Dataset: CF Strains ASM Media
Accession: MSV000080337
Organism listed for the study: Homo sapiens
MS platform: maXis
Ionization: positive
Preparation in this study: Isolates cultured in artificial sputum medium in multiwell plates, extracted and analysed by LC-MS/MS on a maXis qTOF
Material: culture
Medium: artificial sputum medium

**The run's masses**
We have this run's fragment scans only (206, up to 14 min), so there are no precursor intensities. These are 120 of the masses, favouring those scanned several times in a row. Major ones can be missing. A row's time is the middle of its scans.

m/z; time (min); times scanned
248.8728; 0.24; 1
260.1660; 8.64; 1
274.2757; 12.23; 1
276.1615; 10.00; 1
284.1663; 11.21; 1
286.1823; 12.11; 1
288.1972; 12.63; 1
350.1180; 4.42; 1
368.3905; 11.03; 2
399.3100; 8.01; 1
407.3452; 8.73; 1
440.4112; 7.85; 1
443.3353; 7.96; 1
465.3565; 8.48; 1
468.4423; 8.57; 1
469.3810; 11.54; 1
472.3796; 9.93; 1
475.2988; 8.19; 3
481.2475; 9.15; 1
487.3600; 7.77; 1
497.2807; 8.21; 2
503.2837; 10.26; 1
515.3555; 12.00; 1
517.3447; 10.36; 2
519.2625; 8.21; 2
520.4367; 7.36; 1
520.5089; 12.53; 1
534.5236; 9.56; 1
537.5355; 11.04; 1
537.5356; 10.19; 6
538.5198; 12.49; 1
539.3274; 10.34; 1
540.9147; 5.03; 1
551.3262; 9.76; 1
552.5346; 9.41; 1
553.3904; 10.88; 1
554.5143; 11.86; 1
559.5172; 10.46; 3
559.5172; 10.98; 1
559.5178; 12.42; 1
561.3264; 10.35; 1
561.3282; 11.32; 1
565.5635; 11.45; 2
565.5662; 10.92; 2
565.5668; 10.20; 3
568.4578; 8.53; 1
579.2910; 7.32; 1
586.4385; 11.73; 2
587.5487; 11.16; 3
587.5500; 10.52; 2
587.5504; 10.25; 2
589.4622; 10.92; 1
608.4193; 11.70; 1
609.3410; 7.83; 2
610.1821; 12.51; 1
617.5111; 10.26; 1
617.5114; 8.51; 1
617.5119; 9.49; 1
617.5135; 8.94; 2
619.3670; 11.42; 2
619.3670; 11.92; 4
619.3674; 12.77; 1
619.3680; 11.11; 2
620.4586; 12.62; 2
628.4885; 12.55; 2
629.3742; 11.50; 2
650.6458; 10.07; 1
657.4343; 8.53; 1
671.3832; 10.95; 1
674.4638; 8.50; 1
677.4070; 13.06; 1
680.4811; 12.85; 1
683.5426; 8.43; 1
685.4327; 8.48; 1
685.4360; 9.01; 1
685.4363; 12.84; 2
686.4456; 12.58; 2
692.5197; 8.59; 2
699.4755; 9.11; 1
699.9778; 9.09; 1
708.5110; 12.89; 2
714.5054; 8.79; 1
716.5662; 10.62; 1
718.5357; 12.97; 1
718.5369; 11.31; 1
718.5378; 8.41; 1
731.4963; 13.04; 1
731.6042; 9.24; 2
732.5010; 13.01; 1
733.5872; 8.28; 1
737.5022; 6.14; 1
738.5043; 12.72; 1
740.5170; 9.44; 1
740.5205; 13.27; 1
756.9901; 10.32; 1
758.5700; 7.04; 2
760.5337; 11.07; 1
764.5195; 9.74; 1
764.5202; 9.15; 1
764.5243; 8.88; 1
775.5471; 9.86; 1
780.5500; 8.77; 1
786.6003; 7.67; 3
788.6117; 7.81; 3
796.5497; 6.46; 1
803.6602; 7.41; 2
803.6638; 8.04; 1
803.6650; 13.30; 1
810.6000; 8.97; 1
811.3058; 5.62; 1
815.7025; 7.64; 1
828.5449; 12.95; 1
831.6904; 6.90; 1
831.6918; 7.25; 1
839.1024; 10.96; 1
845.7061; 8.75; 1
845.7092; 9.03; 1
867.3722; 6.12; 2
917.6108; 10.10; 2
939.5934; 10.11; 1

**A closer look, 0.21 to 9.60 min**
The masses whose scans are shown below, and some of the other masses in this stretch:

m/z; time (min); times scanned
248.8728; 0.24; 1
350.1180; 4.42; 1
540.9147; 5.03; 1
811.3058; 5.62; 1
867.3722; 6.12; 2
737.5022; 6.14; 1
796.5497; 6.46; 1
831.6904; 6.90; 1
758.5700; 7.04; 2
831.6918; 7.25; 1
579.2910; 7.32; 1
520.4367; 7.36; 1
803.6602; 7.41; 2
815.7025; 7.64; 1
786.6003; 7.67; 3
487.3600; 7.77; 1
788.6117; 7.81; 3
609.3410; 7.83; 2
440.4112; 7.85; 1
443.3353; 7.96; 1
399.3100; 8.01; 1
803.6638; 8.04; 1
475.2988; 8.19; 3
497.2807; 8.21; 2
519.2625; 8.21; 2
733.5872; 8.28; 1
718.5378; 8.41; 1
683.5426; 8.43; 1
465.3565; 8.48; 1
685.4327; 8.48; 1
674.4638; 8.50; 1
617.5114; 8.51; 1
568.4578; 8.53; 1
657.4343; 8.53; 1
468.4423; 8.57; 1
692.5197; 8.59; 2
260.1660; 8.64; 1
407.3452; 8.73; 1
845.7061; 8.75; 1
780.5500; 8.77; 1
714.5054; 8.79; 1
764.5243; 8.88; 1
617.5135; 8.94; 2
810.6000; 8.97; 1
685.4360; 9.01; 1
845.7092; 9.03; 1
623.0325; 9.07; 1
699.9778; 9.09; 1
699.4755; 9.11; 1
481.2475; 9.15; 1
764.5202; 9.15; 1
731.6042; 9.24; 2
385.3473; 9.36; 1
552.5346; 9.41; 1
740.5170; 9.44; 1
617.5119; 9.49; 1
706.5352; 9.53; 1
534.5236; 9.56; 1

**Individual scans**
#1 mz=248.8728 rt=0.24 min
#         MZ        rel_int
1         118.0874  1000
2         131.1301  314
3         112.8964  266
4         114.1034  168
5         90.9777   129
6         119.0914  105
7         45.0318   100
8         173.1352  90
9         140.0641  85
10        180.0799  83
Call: Unassigned.

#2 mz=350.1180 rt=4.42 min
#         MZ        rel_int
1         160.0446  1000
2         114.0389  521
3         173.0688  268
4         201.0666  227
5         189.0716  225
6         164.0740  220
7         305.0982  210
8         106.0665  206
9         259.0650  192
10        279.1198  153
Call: Best ion formula, uncertain: C16H20N3O4S+.

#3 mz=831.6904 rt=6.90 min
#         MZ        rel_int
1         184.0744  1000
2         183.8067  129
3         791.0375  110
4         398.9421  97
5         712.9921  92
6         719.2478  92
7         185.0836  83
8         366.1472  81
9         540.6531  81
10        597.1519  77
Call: Best ion formula, uncertain: C47H96N2O7P+. A better scan would help confirm this.

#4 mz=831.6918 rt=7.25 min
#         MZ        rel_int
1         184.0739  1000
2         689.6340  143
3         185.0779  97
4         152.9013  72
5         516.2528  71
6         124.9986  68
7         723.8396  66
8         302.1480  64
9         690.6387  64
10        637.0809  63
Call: Best ion formula, uncertain: C47H96N2O7P+.
Assigned peaks: 184.0739 C5H15NO4P+

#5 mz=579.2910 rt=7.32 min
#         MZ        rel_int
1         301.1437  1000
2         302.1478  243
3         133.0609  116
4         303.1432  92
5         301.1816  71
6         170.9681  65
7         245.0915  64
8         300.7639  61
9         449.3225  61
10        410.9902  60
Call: Best ion formula, uncertain: C32H44NaO8+. A better scan would help confirm this.
Assigned peaks: 301.1816 C19H25O3+

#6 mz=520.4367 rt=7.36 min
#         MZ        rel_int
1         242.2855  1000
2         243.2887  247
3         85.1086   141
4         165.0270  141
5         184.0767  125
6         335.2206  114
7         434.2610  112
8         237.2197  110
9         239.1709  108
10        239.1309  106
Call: Best ion formula, uncertain: C32H58NO4+.
Assigned peaks: 184.0767 C12H10NO+; 237.2197 C16H29O+; 242.2855 C16H36N+; 335.2206 C20H31O4+

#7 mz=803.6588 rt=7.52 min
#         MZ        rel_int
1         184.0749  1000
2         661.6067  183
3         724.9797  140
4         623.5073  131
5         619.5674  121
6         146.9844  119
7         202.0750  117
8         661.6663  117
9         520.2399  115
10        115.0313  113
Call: Best ion formula, uncertain: C45H92N2O7P+. A better scan would help confirm this.
Assigned peaks: 146.9844 C4H4O4P+; 623.5073 C33H72N2O6P+

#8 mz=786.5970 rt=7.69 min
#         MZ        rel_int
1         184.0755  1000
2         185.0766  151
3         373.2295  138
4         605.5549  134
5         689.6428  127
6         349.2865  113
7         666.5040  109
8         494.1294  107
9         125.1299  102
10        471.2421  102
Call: Best ion formula, uncertain: C44H85NO8P+.
Assigned peaks: 184.0755 C12H10NO+; 666.5040 C35H73NO8P+

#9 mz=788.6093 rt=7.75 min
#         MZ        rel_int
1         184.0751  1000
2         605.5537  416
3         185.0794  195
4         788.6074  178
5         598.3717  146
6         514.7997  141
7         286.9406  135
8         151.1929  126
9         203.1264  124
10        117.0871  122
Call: C44H87NO8P+; most likely C44H86NO8P as [M+H]+. No structure assigned. A better scan would help confirm this.
Assigned peaks: 184.0751 C12H10NO+; 203.1264 C10H19O4+; 788.6074 C44H87NO8P+ precursor

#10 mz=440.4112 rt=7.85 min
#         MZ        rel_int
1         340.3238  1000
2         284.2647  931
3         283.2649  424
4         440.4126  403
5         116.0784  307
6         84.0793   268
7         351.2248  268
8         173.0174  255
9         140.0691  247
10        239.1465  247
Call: Best ion formula, uncertain: C27H54NO3+. A better scan would help confirm this. Much of the strong signal is not assigned to this ion.

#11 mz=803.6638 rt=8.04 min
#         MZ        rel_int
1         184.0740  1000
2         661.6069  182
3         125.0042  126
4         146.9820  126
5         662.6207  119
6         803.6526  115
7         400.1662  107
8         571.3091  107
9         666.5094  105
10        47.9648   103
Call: C45H92N2O7P+; most likely C45H91N2O7P as [M+H]+. No structure assigned.
Assigned peaks: 184.0740 C5H15NO4P+; 662.6207 C39H85NO4P+

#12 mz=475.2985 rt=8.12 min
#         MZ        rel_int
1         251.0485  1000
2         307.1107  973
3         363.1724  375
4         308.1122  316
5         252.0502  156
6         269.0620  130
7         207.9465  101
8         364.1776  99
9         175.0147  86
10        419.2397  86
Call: Best ion formula, uncertain: C28H44O4P+.

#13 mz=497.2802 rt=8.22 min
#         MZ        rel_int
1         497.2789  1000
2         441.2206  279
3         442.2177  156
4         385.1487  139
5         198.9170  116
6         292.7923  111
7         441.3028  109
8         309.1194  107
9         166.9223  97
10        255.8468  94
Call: Best ion formula, uncertain: C28H43NaO4P+.

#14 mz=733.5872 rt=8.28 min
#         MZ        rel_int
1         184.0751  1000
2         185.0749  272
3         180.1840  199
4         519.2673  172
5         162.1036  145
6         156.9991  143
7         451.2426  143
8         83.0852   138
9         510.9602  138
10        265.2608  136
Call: Best ion formula, uncertain: C40H82N2O7P+. A better scan would help confirm this.

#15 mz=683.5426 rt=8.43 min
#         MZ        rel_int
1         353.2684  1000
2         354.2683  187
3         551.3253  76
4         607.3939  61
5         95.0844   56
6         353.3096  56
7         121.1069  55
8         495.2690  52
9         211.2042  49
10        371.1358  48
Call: Ion formula C38H76NaO8+; adduct and structure open. A better scan would help confirm this.
Assigned peaks: 211.2042 C14H27O+

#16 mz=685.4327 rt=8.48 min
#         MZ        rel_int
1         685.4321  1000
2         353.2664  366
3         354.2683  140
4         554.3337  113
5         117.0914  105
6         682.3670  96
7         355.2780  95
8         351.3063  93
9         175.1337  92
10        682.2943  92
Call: Best ion formula, uncertain: C42H63NaO4P+. Another ion of the same compound would help confirm this.

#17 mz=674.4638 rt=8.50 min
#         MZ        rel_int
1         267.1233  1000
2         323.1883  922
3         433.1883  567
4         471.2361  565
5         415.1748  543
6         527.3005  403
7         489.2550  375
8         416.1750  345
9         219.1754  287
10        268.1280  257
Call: Best ion formula, uncertain: C39H64NO8+.

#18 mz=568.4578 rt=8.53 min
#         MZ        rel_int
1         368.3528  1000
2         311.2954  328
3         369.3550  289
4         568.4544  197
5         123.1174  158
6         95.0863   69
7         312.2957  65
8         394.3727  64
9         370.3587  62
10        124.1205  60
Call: C33H62NO6+; most likely C33H61NO6 as [M+H]+. No structure assigned.
Assigned peaks: 95.0863 C7H11+; 123.1174 C9H15+; 311.2954 C20H39O2+; 368.3528 C23H46NO2+; 568.4544 C33H62NO6+ precursor
Chance of each structure for C33H61NO6 [M+H]+: CCCCCCCCCCCCCCCCCC(=O)OCCN1C(C)(C)CC(OC(=O)CCC(=O)O)CC1(C)C (in silico), p=22%; other, p=78%

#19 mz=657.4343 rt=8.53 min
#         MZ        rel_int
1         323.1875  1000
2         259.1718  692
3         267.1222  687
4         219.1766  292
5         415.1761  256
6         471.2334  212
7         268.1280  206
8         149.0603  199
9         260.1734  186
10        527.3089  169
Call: Best ion formula, uncertain: C39H61O8+. A better scan would help confirm this.
Assigned peaks: 149.0603 C9H9O2+; 267.1222 C14H19O5+; 323.1875 C18H27O5+; 415.1761 C23H27O7+
Chance of each structure for C39H60O8 [M+H]+: CC(C)(C)c1cc(CCC(=O)OCC(CO)(CO)COC(=O)CCc2cc(C(C)(C)C)c(O)c(C(C)(C)C)c2)cc(C(C)(C)C)c1O, p=24%; CC(C)(C)c1cc(CCC(=O)OCC(C)(COC(=O)CCc2cc(C(C)(C)C)c(O)c(C(C)(C)C)c2)C(O)O)cc(C(C)(C)C)c1O, p=8%; other, p=68%

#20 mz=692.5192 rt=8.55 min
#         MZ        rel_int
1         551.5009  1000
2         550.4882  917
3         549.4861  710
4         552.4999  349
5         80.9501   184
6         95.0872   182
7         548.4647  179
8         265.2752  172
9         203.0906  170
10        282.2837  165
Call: Best ion formula, uncertain: C37H75NO8P+.
Assigned peaks: 203.0906 C9H15O5+; 549.4861 C35H65O4+; 551.5009 C35H67O4+; 552.4999 C34H66NO4+

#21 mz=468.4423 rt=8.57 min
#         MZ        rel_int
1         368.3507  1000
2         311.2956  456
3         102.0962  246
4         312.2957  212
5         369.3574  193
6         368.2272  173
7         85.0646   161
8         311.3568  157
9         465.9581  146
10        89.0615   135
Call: Best ion formula, uncertain: C29H58NO3+.

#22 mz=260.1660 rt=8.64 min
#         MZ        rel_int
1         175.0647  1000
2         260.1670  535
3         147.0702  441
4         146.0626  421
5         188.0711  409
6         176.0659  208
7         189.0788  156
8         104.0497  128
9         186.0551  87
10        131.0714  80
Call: Ion formula C16H22NO2+; adduct and structure open. A better scan would help confirm this. Much of the strong signal is not assigned to this ion.

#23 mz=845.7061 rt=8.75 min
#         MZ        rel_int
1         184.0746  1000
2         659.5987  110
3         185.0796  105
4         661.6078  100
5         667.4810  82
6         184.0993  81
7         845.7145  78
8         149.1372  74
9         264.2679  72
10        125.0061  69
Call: Best ion formula, uncertain: C48H98N2O7P+. A better scan would help confirm this.
Assigned peaks: 264.2679 C18H34N+; 845.7145 C48H98N2O7P+ precursor

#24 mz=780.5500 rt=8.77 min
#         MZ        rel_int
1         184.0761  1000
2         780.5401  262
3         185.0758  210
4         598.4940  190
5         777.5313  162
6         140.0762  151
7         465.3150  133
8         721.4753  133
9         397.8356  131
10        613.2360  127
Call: Probably PC 36:5, C44H78NO8P, as [M+H]+.
Assigned peaks: 184.0761 C12H10NO+; 465.3150 C27H46O4P+; 721.4753 C41H70O8P+

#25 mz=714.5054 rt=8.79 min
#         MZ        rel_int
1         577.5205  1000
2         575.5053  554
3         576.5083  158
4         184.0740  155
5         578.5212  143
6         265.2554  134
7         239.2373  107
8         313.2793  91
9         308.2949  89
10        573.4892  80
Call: Best ion formula, uncertain: C39H73NO8P+.
Assigned peaks: 184.0740 C5H15NO4P+; 239.2373 C16H31O+; 308.2949 C20H38NO+; 573.4892 C37H65O4+; 575.5053 C37H67O4+; 577.5205 C37H69O4+

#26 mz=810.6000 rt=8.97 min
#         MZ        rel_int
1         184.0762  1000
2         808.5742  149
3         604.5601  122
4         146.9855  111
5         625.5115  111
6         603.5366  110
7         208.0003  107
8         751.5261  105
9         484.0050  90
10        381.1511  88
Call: Probably PC 38:4, C46H84NO8P, as [M+H]+.
Assigned peaks: 146.9855 C4H4O4P+; 184.0762 C12H10NO+; 208.0003 C5H7NO6P+; 603.5366 C39H71O4+; 625.5115 C34H74O7P+; 751.5261 C43H76O8P+

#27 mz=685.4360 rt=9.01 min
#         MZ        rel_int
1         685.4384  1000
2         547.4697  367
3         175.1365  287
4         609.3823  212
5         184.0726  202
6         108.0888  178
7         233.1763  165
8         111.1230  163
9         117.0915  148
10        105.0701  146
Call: Small ions: 105.0701 C8H9+.

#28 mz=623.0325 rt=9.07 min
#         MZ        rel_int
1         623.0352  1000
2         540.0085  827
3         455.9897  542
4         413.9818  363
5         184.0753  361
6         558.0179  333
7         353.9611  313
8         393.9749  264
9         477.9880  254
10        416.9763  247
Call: Unknown.

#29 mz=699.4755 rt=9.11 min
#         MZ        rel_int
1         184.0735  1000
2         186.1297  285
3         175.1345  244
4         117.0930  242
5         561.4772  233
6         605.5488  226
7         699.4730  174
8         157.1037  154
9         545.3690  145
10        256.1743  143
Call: Best ion formula, uncertain: C37H68N2O8P+.
Assigned peaks: 184.0735 C5H15NO4P+; 545.3690 C28H54N2O6P+; 699.4730 C37H68N2O8P+ precursor

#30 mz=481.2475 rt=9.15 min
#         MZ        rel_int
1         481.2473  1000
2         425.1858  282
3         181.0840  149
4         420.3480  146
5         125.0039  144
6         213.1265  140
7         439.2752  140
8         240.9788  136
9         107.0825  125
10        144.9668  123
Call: Neutral losses: C4H8 to 425.1858.

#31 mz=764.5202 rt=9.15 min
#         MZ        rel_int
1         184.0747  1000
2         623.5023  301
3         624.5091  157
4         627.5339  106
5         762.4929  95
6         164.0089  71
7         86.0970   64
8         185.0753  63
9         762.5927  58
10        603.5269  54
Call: Best ion formula, uncertain: C43H75NO8P+.
Assigned peaks: 86.0970 C5H12N+; 624.5091 C37H71NO4P+; 627.5339 C41H71O4+

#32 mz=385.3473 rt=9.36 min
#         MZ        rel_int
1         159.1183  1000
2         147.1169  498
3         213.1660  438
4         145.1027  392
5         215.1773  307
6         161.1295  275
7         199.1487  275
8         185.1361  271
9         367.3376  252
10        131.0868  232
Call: Neutral losses: H2O to 367.3376. Small ions: 147.1169 C11H15+, 131.0868 C10H11+.

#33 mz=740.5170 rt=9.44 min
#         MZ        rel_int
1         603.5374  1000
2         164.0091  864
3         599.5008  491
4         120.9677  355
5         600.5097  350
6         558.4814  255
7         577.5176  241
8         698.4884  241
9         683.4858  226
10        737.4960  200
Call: Tentatively the lipid PE 34:1 (C39H76NO8P, [M+Na]+). A better scan would help confirm this.
Assigned peaks: 120.9677 C2H2O4P+; 164.0091 C2H8NNaO4P+; 599.5008 C37H68NaO4+

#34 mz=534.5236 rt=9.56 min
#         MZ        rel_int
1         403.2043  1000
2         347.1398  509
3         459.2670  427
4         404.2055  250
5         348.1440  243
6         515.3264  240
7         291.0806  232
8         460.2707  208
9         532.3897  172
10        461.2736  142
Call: Best ion formula, uncertain: C35H68NO2+. A better scan would help confirm this. Much of the strong signal is not assigned to this ion.

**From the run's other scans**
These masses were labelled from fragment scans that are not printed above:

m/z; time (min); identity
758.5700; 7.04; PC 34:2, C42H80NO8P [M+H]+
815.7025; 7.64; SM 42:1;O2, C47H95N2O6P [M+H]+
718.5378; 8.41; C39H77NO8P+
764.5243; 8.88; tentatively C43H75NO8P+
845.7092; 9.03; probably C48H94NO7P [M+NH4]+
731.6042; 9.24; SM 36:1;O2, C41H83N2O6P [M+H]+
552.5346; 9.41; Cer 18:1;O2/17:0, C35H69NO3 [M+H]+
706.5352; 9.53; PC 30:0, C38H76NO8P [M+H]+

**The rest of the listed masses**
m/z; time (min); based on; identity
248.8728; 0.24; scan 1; unknown
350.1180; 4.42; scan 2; tentatively C16H20N3O4S+
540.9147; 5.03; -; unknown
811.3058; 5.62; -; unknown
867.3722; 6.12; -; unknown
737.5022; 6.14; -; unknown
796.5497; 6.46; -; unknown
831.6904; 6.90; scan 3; tentatively C47H96N2O7P+
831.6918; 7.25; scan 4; tentatively C47H96N2O7P+
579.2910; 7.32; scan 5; tentatively C32H44NaO8+
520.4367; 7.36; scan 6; tentatively C32H58NO4+
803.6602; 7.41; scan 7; tentatively C45H92N2O7P+
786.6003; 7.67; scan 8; tentatively C44H85NO8P+
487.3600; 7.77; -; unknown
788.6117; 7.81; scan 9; probably C44H86NO8P [M+H]+
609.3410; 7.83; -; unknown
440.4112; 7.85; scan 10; tentatively C27H54NO3+ (the spectrum may be mixed)
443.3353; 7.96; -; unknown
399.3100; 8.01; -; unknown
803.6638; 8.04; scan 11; probably C45H91N2O7P [M+H]+
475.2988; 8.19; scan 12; tentatively C28H44O4P+
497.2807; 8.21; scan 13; tentatively C28H43NaO4P+
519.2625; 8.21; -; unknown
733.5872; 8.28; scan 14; tentatively C40H82N2O7P+
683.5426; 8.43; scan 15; probably C38H76NaO8+
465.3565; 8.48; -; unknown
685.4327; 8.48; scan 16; tentatively C42H63NaO4P+
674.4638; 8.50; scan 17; tentatively C39H64NO8+
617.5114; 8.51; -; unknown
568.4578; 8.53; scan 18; probably C33H61NO6 [M+H]+
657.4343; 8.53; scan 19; tentatively C39H61O8+
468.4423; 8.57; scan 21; tentatively C29H58NO3+
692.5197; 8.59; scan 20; tentatively C37H75NO8P+
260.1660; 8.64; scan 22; probably C16H22NO2+ (the spectrum may be mixed)
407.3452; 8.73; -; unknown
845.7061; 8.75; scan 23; tentatively C48H98N2O7P+
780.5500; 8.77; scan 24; likely PC 36:5, C44H78NO8P [M+H]+
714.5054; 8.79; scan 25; tentatively C39H73NO8P+
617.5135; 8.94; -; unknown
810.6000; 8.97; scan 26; likely PC 38:4, C46H84NO8P [M+H]+
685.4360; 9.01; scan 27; unknown
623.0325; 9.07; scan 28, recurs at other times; unknown (perhaps background, or a peak's tail)
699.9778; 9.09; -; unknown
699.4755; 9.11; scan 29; tentatively C37H68N2O8P+
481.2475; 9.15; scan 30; unknown
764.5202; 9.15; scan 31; tentatively C43H75NO8P+
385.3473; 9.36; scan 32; unknown
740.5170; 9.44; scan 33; tentatively PE 34:1, C39H76NO8P [M+Na]+
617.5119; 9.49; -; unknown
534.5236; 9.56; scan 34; tentatively C35H68NO2+ (the spectrum may be mixed)